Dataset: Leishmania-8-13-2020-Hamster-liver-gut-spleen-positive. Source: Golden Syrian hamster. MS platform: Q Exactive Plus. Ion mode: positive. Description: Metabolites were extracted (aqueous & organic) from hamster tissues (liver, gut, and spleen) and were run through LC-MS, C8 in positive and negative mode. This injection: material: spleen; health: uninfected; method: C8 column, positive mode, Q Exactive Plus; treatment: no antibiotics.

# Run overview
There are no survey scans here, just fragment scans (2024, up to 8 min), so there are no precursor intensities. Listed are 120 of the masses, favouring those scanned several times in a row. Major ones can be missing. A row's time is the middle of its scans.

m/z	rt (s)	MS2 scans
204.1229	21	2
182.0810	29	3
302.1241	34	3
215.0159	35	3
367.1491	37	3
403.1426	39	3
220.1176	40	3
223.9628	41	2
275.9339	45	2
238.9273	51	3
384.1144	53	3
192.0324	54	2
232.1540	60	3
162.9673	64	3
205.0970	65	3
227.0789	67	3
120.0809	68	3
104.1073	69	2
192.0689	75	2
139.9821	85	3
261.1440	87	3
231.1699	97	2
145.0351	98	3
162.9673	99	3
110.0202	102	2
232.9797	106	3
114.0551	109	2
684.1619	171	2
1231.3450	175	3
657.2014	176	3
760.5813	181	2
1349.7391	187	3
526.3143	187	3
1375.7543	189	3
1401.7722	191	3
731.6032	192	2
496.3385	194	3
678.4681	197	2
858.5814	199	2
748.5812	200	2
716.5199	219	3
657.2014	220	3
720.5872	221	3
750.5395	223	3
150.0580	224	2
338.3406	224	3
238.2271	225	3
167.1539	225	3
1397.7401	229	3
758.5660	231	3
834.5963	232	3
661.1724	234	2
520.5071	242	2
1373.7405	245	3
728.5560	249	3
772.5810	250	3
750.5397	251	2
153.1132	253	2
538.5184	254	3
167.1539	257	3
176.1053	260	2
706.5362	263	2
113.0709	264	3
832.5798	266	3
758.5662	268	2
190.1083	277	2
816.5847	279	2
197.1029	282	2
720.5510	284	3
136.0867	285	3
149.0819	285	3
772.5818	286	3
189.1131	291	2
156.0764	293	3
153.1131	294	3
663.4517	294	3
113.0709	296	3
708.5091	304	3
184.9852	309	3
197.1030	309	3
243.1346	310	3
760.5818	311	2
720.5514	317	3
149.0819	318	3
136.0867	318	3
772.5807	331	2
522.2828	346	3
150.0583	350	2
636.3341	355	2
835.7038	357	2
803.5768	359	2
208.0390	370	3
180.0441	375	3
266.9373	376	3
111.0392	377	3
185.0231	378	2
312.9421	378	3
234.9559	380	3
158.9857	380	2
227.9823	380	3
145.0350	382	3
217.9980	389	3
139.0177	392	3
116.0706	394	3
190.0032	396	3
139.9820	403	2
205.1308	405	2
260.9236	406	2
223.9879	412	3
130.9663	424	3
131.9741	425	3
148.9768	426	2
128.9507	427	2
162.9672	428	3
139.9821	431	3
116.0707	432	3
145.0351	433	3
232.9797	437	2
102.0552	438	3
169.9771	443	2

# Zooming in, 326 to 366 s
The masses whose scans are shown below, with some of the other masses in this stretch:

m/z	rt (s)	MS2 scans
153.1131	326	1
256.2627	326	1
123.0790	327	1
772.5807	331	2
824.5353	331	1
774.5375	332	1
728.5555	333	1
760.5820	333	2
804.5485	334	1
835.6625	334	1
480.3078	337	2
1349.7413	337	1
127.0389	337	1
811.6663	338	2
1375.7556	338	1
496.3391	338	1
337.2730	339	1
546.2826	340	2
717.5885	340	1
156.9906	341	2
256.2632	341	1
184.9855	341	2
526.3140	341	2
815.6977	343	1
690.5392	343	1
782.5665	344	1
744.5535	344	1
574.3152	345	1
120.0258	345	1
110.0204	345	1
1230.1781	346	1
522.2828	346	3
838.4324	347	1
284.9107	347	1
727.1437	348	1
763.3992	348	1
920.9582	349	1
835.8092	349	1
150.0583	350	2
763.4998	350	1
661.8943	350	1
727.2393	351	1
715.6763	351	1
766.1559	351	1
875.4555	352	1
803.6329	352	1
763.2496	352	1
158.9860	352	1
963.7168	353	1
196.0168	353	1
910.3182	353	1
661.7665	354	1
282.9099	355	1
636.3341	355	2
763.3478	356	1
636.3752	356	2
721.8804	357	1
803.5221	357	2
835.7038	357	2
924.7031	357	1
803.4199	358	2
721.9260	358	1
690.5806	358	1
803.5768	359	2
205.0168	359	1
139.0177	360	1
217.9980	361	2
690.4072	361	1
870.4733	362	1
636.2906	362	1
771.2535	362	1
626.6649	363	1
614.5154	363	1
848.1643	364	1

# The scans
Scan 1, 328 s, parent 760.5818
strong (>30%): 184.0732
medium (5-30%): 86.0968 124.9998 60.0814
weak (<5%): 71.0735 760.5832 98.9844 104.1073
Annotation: PC 34:1, C42H82NO8P, [M+H]+; phosphatidylcholine by its class-specific fragments. Sum composition; the individual chains are not resolved.
Fragment ions:
- 60.0814: C3H10N+
- 86.0968: C5H12N+
- 124.9998: C2H6O4P+
- 184.0732: C5H15NO4P+
- 760.5832: C42H83NO8P+ (precursor)

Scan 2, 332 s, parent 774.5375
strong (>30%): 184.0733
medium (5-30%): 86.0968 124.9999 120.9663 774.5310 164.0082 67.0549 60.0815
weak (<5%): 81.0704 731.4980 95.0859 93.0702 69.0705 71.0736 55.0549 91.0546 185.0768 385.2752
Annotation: Ion formula probably C45H77NO7P+. This scan alone may not settle the call. (p = 0.71).
Fragment ions:
- 60.0815: C3H10N+
- 67.0549: C5H7+
- 81.0704: C6H9+
- 86.0968: C5H12N+
- 95.0859: C7H11+
- 124.9999: C2H6O4P+
- 184.0733: C5H15NO4P+

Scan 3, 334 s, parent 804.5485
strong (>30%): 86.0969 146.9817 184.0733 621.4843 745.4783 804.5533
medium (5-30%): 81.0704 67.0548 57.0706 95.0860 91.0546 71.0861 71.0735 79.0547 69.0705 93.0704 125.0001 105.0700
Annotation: Comes out with scan 1, and together they fit one molecule, C42H82NO8P, as [M+H]+ there and [M+2Na-H]+ here. From this scan alone: Ion C44H80NNaO8P+, likely [M+Na]+ of C44H80NO8P; structure open. (p = 0.73).
Fragment ions:
- 57.0706: C4H9+
- 67.0548: C5H7+
- 69.0705: C5H9+
- 71.0861: C5H11+
- 79.0547: C6H7+
- 81.0704: C6H9+
- 86.0969: C5H12N+
- 91.0546: C7H7+
- 93.0704: C7H9+
- 95.0860: C7H11+
- 105.0700: C8H9+
- 146.9817: C2H5NaO4P+
- 745.4783: C41H71NaO8P+ loss of C3H9N
- 804.5533: C44H80NNaO8P+ (precursor)

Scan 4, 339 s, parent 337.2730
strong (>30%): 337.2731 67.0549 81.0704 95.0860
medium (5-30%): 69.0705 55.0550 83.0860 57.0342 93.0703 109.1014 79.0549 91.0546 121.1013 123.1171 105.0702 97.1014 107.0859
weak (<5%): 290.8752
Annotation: The ion is C21H37O3+. May be an in-source fragment. (p = 1.00).
Fragment ions:
- 55.0550: C4H7+
- 57.0342: C3H5O+
- 67.0549: C5H7+
- 69.0705: C5H9+
- 79.0549: C6H7+
- 81.0704: C6H9+
- 83.0860: C6H11+
- 91.0546: C7H7+
- 93.0703: C7H9+
- 95.0860: C7H11+
- 97.1014: C7H13+
- 105.0702: C8H9+
- 107.0859: C8H11+
- 109.1014: C8H13+
- 121.1013: C9H13+
- 123.1171: C9H15+
- 337.2731: C21H37O3+ (precursor)

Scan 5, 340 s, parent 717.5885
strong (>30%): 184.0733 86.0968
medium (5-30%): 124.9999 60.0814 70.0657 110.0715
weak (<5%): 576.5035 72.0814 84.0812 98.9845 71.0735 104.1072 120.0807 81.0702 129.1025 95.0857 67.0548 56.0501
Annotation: SM 35:1;O2, C40H81N2O6P, [M+H]+; sphingomyelin by its class-specific fragments.
Fragment ions:
- 60.0814: C3H10N+
- 70.0657: C4H8N+
- 86.0968: C5H12N+
- 124.9999: C2H6O4P+
- 184.0733: C5H15NO4P+

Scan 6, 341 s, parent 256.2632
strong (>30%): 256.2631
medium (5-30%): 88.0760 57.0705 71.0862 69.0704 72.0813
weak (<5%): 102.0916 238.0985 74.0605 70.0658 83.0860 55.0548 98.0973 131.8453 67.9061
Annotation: Level 3: C16H33NO | [M+H]+ | Palmitamide or isomer | CCCCCCCCCCCCCCCC(N)=O Branching and double-bond position are not determined by this spectrum.
Fragment ions:
- 55.0548: C4H7+
- 57.0705: C4H9+
- 69.0704: C5H9+
- 71.0862: C5H11+
- 74.0605: C3H8NO+
- 83.0860: C6H11+
- 88.0760: C4H10NO+
- 102.0916: C5H12NO+
- 256.2631: C16H34NO+ (precursor)

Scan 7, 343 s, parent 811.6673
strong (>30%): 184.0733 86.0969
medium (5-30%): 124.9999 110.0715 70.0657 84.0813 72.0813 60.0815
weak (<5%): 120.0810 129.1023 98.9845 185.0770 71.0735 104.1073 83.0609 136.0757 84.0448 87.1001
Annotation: sphingomyelin; SM 42:3;O2; C47H91N2O6P; [M+H]+. Sum composition; the individual chains are not resolved.
Fragment ions:
- 60.0815: C3H10N+
- 70.0657: C4H8N+
- 72.0813: C4H10N+
- 84.0813: C5H10N+
- 86.0969: C5H12N+
- 120.0810: C8H10N+
- 124.9999: C2H6O4P+
- 129.1023: C6H13N2O+
- 184.0733: C5H15NO4P+

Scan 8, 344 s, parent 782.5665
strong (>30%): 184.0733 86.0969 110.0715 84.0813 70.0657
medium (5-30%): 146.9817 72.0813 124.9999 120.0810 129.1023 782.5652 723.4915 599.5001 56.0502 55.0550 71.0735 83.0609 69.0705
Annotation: Likely the lipid PC 36:4 (C44H80NO8P, [M+H]+). (p = 0.84).
Fragment ions:
- 55.0550: C4H7+
- 56.0502: C3H6N+
- 69.0705: C5H9+
- 70.0657: C4H8N+
- 72.0813: C4H10N+
- 84.0813: C5H10N+
- 86.0969: C5H12N+
- 120.0810: C8H10N+
- 124.9999: C2H6O4P+
- 184.0733: C5H15NO4P+
- 782.5652: C44H81NO8P+ (precursor)

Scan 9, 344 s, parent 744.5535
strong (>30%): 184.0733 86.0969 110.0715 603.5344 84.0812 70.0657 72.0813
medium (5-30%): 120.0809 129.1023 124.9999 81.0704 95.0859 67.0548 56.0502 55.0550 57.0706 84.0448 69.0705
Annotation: Ion formula probably C41H79NO8P+. (p = 0.80). Class: Glycerophospholipids.
Fragment ions:
- 55.0550: C4H7+
- 56.0502: C3H6N+
- 57.0706: C4H9+
- 67.0548: C5H7+
- 69.0705: C5H9+
- 70.0657: C4H8N+
- 72.0813: C4H10N+
- 81.0704: C6H9+
- 84.0448: C4H6NO+
- 84.0812: C5H10N+
- 86.0969: C5H12N+
- 95.0859: C7H11+
- 120.0809: C8H10N+
- 124.9999: C2H6O4P+
- 184.0733: C5H15NO4P+
- 603.5344: C39H71O4+

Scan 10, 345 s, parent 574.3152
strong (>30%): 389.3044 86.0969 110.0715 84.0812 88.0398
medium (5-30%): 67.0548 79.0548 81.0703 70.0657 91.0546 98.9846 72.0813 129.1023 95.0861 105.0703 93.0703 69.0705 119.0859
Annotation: Tentatively the lipid LPS 22:4 (C28H48NO9P, [M+H]+). This scan alone may not settle the call. (p = 0.52).
Fragment ions:
- 67.0548: C5H7+
- 69.0705: C5H9+
- 70.0657: C4H8N+
- 72.0813: C4H10N+
- 79.0548: C6H7+
- 81.0703: C6H9+
- 84.0812: C5H10N+
- 86.0969: C5H12N+
- 88.0398: C3H6NO2+
- 91.0546: C7H7+
- 93.0703: C7H9+
- 95.0861: C7H11+
- 98.9846: H4O4P+
- 105.0703: C8H9+
- 119.0859: C9H11+
- 389.3044: C25H41O3+

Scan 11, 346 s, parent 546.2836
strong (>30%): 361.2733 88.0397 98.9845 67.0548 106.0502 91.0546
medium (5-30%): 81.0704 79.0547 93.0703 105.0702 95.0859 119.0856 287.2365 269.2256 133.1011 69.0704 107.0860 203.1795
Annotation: [M+H]+ of LPS 20:4, C26H44NO9P. (p = 0.91).
Fragment ions:
- 67.0548: C5H7+
- 69.0704: C5H9+
- 79.0547: C6H7+
- 81.0704: C6H9+
- 88.0397: C3H6NO2+
- 91.0546: C7H7+
- 93.0703: C7H9+
- 95.0859: C7H11+
- 98.9845: H4O4P+
- 105.0702: C8H9+
- 106.0502: C3H8NO3+
- 107.0860: C8H11+
- 119.0856: C9H11+
- 133.1011: C10H13+
- 203.1795: C15H23+
- 269.2256: C20H29+
- 287.2365: C20H31O+
- 361.2733: C23H37O3+

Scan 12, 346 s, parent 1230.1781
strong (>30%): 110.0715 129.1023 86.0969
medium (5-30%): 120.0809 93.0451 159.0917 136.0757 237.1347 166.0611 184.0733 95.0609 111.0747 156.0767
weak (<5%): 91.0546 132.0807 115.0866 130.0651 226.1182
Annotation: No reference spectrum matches. No formula scored well. Small ions: 159.0917 C10H11N2+, 156.0767 C6H10N3O2+, 120.0809 C8H10N+, 110.0715 C5H8N3+, 95.0609 C5H7N2+, 93.0451 C5H5N2+, 86.0969 C5H12N+. Often a marker: 120.0809 (phenylalanine immonium), 110.0715 (histidine immonium); isomers are possible.

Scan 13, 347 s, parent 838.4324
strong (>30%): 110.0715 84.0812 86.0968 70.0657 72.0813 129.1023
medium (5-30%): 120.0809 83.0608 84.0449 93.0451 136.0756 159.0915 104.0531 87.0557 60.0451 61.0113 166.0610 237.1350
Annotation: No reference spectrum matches. No formula scored well. Small ions: 159.0915 C10H11N2+, 120.0809 C8H10N+, 110.0715 C5H8N3+, 93.0451 C5H5N2+, 87.0557 C3H7N2O+, 86.0968 C5H12N+, 84.0812 C5H10N+, 84.0449 C4H6NO+, 83.0608 C4H7N2+, 72.0813 C4H10N+, 70.0657 C4H8N+, 60.0451 C2H6NO+. Often a marker: 120.0809 (phenylalanine immonium), 110.0715 (histidine immonium), 84.0812 (lysine or pipecolate immonium); isomers are possible.

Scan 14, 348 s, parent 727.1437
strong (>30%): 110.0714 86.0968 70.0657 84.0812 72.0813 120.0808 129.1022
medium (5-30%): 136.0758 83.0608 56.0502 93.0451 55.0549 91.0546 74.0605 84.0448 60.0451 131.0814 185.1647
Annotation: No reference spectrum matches. No formula scored well. Small ions: 131.0814 C5H11N2O2+, 120.0808 C8H10N+, 110.0714 C5H8N3+, 93.0451 C5H5N2+, 91.0546 C7H7+, 86.0968 C5H12N+, 84.0812 C5H10N+, 84.0448 C4H6NO+, 83.0608 C4H7N2+, 74.0605 C3H8NO+, 72.0813 C4H10N+, 70.0657 C4H8N+, 60.0451 C2H6NO+, 56.0502 C3H6N+, 55.0549 C4H7+. Often a marker: 120.0808 (phenylalanine immonium), 110.0714 (histidine immonium), 86.0968 (leucine or isoleucine immonium); isomers are possible.

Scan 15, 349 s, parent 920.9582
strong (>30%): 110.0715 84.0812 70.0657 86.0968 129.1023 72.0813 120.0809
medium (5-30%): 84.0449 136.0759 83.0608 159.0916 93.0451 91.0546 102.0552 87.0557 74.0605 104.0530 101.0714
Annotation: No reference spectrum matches. No formula scored well. Small ions: 159.0916 C10H11N2+, 120.0809 C8H10N+, 110.0715 C5H8N3+, 102.0552 C4H8NO2+, 101.0714 C4H9N2O+, 93.0451 C5H5N2+, 91.0546 C7H7+, 87.0557 C3H7N2O+, 86.0968 C5H12N+, 84.0812 C5H10N+, 84.0449 C4H6NO+, 83.0608 C4H7N2+, 74.0605 C3H8NO+, 72.0813 C4H10N+, 70.0657 C4H8N+. Often a marker: 120.0809 (phenylalanine immonium), 110.0715 (histidine immonium), 84.0812 (lysine or pipecolate immonium); isomers are possible.

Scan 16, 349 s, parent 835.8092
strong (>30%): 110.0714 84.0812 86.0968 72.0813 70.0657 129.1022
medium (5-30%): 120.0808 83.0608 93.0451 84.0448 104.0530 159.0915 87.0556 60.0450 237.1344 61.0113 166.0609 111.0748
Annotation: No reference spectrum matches. No formula scored well. Small ions: 159.0915 C10H11N2+, 120.0808 C8H10N+, 110.0714 C5H8N3+, 93.0451 C5H5N2+, 87.0556 C3H7N2O+, 86.0968 C5H12N+, 84.0812 C5H10N+, 84.0448 C4H6NO+, 83.0608 C4H7N2+, 72.0813 C4H10N+, 70.0657 C4H8N+, 60.0450 C2H6NO+. Often a marker: 120.0808 (phenylalanine immonium), 110.0714 (histidine immonium), 86.0968 (leucine or isoleucine immonium); isomers are possible.

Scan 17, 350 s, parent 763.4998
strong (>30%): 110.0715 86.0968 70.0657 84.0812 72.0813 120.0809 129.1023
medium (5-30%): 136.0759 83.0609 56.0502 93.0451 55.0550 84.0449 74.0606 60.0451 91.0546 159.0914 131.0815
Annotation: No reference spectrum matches. No formula scored well. Small ions: 159.0914 C10H11N2+, 131.0815 C5H11N2O2+, 120.0809 C8H10N+, 110.0715 C5H8N3+, 93.0451 C5H5N2+, 91.0546 C7H7+, 86.0968 C5H12N+, 84.0812 C5H10N+, 84.0449 C4H6NO+, 83.0609 C4H7N2+, 74.0606 C3H8NO+, 72.0813 C4H10N+, 70.0657 C4H8N+, 60.0451 C2H6NO+, 56.0502 C3H6N+, 55.0550 C4H7+. Often a marker: 120.0809 (phenylalanine immonium), 110.0715 (histidine immonium), 86.0968 (leucine or isoleucine immonium); isomers are possible.

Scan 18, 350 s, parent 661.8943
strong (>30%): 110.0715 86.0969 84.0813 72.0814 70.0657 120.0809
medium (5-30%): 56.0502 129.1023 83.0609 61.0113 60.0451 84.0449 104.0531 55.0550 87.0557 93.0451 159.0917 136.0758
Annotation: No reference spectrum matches. No formula scored well. Small ions: 159.0917 C10H11N2+, 120.0809 C8H10N+, 110.0715 C5H8N3+, 93.0451 C5H5N2+, 87.0557 C3H7N2O+, 86.0969 C5H12N+, 84.0813 C5H10N+, 84.0449 C4H6NO+, 83.0609 C4H7N2+, 72.0814 C4H10N+, 70.0657 C4H8N+, 60.0451 C2H6NO+, 56.0502 C3H6N+, 55.0550 C4H7+. Often a marker: 120.0809 (phenylalanine immonium), 110.0715 (histidine immonium), 86.0969 (leucine or isoleucine immonium); isomers are possible.

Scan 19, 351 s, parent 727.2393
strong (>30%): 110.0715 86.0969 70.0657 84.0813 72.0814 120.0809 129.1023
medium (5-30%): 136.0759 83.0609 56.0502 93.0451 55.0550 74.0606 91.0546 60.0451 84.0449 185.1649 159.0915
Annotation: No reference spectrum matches. No formula scored well. Small ions: 159.0915 C10H11N2+, 120.0809 C8H10N+, 110.0715 C5H8N3+, 93.0451 C5H5N2+, 91.0546 C7H7+, 86.0969 C5H12N+, 84.0813 C5H10N+, 84.0449 C4H6NO+, 83.0609 C4H7N2+, 74.0606 C3H8NO+, 72.0814 C4H10N+, 70.0657 C4H8N+, 60.0451 C2H6NO+, 56.0502 C3H6N+, 55.0550 C4H7+. Often a marker: 120.0809 (phenylalanine immonium), 110.0715 (histidine immonium), 86.0969 (leucine or isoleucine immonium); isomers are possible.

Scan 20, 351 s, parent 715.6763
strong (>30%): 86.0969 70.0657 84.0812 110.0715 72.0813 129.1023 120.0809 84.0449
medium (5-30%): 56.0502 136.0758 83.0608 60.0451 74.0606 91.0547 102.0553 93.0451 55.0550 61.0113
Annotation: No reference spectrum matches. No formula scored well. Small ions: 120.0809 C8H10N+, 110.0715 C5H8N3+, 102.0553 C4H8NO2+, 93.0451 C5H5N2+, 91.0547 C7H7+, 86.0969 C5H12N+, 84.0812 C5H10N+, 84.0449 C4H6NO+, 83.0608 C4H7N2+, 74.0606 C3H8NO+, 72.0813 C4H10N+, 70.0657 C4H8N+, 60.0451 C2H6NO+, 56.0502 C3H6N+, 55.0550 C4H7+. Often a marker: 120.0809 (phenylalanine immonium), 110.0715 (histidine immonium), 86.0969 (leucine or isoleucine immonium); isomers are possible.

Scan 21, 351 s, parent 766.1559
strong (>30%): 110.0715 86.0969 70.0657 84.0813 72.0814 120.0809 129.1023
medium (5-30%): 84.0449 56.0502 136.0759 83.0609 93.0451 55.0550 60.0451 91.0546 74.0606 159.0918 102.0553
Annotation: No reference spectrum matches. No formula scored well. Small ions: 159.0918 C10H11N2+, 120.0809 C8H10N+, 110.0715 C5H8N3+, 102.0553 C4H8NO2+, 93.0451 C5H5N2+, 91.0546 C7H7+, 86.0969 C5H12N+, 84.0813 C5H10N+, 84.0449 C4H6NO+, 83.0609 C4H7N2+, 74.0606 C3H8NO+, 72.0814 C4H10N+, 70.0657 C4H8N+, 60.0451 C2H6NO+, 56.0502 C3H6N+, 55.0550 C4H7+. Often a marker: 120.0809 (phenylalanine immonium), 110.0715 (histidine immonium), 86.0969 (leucine or isoleucine immonium); isomers are possible.

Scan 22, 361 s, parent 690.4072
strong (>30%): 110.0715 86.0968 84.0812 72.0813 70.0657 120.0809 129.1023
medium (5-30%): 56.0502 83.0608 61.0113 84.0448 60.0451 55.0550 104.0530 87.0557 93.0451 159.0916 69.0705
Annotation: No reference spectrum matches. No formula scored well. Small ions: 159.0916 C10H11N2+, 120.0809 C8H10N+, 110.0715 C5H8N3+, 93.0451 C5H5N2+, 87.0557 C3H7N2O+, 86.0968 C5H12N+, 84.0812 C5H10N+, 84.0448 C4H6NO+, 83.0608 C4H7N2+, 72.0813 C4H10N+, 70.0657 C4H8N+, 69.0705 C5H9+, 60.0451 C2H6NO+, 56.0502 C3H6N+, 55.0550 C4H7+. Often a marker: 120.0809 (phenylalanine immonium), 110.0715 (histidine immonium), 86.0968 (leucine or isoleucine immonium); isomers are possible.

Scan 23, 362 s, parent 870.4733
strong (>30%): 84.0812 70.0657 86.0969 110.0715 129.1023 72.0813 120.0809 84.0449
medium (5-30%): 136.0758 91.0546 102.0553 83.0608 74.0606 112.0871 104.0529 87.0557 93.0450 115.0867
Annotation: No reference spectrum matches. No formula scored well. Small ions: 120.0809 C8H10N+, 115.0867 C5H11N2O+, 112.0871 C5H10N3+, 110.0715 C5H8N3+, 102.0553 C4H8NO2+, 93.0450 C5H5N2+, 91.0546 C7H7+, 87.0557 C3H7N2O+, 86.0969 C5H12N+, 84.0812 C5H10N+, 84.0449 C4H6NO+, 83.0608 C4H7N2+, 74.0606 C3H8NO+, 72.0813 C4H10N+, 70.0657 C4H8N+. Often a marker: 120.0809 (phenylalanine immonium), 110.0715 (histidine immonium), 86.0969 (leucine or isoleucine immonium); isomers are possible.

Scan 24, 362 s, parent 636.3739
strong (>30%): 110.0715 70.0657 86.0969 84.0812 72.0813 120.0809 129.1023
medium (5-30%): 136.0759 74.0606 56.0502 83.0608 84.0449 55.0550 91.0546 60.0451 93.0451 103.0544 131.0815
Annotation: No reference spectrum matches. No formula scored well. Small ions: 131.0815 C5H11N2O2+, 120.0809 C8H10N+, 110.0715 C5H8N3+, 103.0544 C8H7+, 93.0451 C5H5N2+, 91.0546 C7H7+, 86.0969 C5H12N+, 84.0812 C5H10N+, 84.0449 C4H6NO+, 83.0608 C4H7N2+, 74.0606 C3H8NO+, 72.0813 C4H10N+, 70.0657 C4H8N+, 60.0451 C2H6NO+, 56.0502 C3H6N+, 55.0550 C4H7+. Often a marker: 120.0809 (phenylalanine immonium), 110.0715 (histidine immonium), 86.0969 (leucine or isoleucine immonium); isomers are possible.

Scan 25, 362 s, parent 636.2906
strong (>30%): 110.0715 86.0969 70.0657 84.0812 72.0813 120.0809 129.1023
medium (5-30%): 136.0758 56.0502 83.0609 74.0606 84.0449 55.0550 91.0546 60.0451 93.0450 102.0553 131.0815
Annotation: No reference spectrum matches. No formula scored well. Small ions: 131.0815 C5H11N2O2+, 120.0809 C8H10N+, 110.0715 C5H8N3+, 102.0553 C4H8NO2+, 93.0450 C5H5N2+, 91.0546 C7H7+, 86.0969 C5H12N+, 84.0812 C5H10N+, 84.0449 C4H6NO+, 83.0609 C4H7N2+, 74.0606 C3H8NO+, 72.0813 C4H10N+, 70.0657 C4H8N+, 60.0451 C2H6NO+, 56.0502 C3H6N+, 55.0550 C4H7+. Often a marker: 120.0809 (phenylalanine immonium), 110.0715 (histidine immonium), 86.0969 (leucine or isoleucine immonium); isomers are possible.

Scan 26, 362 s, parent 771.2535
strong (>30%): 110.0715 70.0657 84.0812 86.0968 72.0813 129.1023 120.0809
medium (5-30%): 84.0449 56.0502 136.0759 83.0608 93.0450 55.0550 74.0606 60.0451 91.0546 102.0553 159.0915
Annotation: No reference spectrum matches. No formula scored well. Small ions: 159.0915 C10H11N2+, 120.0809 C8H10N+, 110.0715 C5H8N3+, 102.0553 C4H8NO2+, 93.0450 C5H5N2+, 91.0546 C7H7+, 86.0968 C5H12N+, 84.0812 C5H10N+, 84.0449 C4H6NO+, 83.0608 C4H7N2+, 74.0606 C3H8NO+, 72.0813 C4H10N+, 70.0657 C4H8N+, 60.0451 C2H6NO+, 56.0502 C3H6N+, 55.0550 C4H7+. Often a marker: 120.0809 (phenylalanine immonium), 110.0715 (histidine immonium), 86.0968 (leucine or isoleucine immonium); isomers are possible.

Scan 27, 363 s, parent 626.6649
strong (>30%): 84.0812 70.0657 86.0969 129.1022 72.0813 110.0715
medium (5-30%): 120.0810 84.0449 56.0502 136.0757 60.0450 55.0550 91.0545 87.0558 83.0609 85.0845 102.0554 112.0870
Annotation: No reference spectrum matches. No formula scored well. Small ions: 120.0810 C8H10N+, 112.0870 C5H10N3+, 110.0715 C5H8N3+, 102.0554 C4H8NO2+, 91.0545 C7H7+, 87.0558 C3H7N2O+, 86.0969 C5H12N+, 84.0812 C5H10N+, 84.0449 C4H6NO+, 83.0609 C4H7N2+, 72.0813 C4H10N+, 70.0657 C4H8N+, 60.0450 C2H6NO+, 56.0502 C3H6N+, 55.0550 C4H7+. Often a marker: 120.0810 (phenylalanine immonium), 110.0715 (histidine immonium), 86.0969 (leucine or isoleucine immonium); isomers are possible.

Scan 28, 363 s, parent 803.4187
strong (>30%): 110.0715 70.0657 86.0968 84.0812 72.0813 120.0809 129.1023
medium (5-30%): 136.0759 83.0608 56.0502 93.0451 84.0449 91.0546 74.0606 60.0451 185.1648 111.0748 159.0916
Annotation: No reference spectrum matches. No formula scored well. Small ions: 159.0916 C10H11N2+, 120.0809 C8H10N+, 110.0715 C5H8N3+, 93.0451 C5H5N2+, 91.0546 C7H7+, 86.0968 C5H12N+, 84.0812 C5H10N+, 84.0449 C4H6NO+, 83.0608 C4H7N2+, 74.0606 C3H8NO+, 72.0813 C4H10N+, 70.0657 C4H8N+, 60.0451 C2H6NO+, 56.0502 C3H6N+. Often a marker: 120.0809 (phenylalanine immonium), 110.0715 (histidine immonium), 86.0968 (leucine or isoleucine immonium); isomers are possible.

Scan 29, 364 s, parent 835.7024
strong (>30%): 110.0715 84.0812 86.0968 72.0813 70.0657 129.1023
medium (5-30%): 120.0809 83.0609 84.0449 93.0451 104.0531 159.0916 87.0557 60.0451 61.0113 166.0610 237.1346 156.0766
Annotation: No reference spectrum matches. No formula scored well. Small ions: 159.0916 C10H11N2+, 156.0766 C6H10N3O2+, 120.0809 C8H10N+, 110.0715 C5H8N3+, 93.0451 C5H5N2+, 87.0557 C3H7N2O+, 86.0968 C5H12N+, 84.0812 C5H10N+, 84.0449 C4H6NO+, 83.0609 C4H7N2+, 72.0813 C4H10N+, 70.0657 C4H8N+, 60.0451 C2H6NO+. Often a marker: 120.0809 (phenylalanine immonium), 110.0715 (histidine immonium), 86.0968 (leucine or isoleucine immonium); isomers are possible.

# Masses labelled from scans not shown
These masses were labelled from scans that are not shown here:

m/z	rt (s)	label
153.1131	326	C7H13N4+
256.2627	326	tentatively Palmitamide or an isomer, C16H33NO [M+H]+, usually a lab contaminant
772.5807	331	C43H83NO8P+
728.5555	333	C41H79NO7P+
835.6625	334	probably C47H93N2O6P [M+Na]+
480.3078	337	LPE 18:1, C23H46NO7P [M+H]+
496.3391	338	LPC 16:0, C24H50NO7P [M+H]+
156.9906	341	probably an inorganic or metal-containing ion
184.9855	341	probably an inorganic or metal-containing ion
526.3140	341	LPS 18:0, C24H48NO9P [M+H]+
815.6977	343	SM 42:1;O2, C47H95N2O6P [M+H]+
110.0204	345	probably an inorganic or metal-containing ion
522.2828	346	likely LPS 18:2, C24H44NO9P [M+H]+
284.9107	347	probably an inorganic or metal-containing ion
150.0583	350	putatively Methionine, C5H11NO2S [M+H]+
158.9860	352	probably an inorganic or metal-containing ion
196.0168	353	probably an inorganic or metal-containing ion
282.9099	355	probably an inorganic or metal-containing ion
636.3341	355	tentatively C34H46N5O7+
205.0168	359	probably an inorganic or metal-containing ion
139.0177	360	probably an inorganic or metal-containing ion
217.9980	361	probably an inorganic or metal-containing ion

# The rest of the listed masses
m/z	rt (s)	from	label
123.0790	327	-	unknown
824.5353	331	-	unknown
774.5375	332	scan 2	tentatively C45H77NO7P+
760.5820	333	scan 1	PC 34:1, C42H82NO8P [M+H]+
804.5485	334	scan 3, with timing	probably C44H80NO8P [M+Na]+, though it may just be [M+2Na-H]+ of the molecule that gives 760.5820 (PC 34:1)
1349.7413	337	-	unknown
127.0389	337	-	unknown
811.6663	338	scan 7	SM 42:3;O2, C47H91N2O6P [M+H]+
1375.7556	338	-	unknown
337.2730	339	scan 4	C21H37O3+
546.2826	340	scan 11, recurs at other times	LPS 20:4, C26H44NO9P [M+H]+ (perhaps background, or a peak's tail)
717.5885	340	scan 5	SM 35:1;O2, C40H81N2O6P [M+H]+
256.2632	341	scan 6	tentatively Palmitamide or an isomer, C16H33NO [M+H]+, usually a lab contaminant
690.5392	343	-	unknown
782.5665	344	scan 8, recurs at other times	likely PC 36:4, C44H80NO8P [M+H]+ (perhaps background, or a peak's tail)
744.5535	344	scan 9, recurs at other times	tentatively C41H79NO8P+ (perhaps background, or a peak's tail)
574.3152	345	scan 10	tentatively LPS 22:4, C28H48NO9P [M+H]+
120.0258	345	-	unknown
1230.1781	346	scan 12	unknown
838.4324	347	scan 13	unknown
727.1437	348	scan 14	unknown
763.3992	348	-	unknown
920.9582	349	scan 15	unknown
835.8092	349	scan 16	unknown
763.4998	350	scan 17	unknown
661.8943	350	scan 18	unknown
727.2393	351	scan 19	unknown
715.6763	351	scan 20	unknown
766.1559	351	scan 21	unknown
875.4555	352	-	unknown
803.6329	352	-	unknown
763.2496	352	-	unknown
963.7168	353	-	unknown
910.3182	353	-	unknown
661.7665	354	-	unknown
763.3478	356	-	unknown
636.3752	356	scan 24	unknown
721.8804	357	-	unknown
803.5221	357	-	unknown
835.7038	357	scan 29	unknown
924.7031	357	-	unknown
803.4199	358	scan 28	unknown
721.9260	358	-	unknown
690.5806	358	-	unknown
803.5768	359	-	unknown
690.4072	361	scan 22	unknown
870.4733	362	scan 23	unknown
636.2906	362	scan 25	unknown
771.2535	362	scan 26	unknown
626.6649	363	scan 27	unknown
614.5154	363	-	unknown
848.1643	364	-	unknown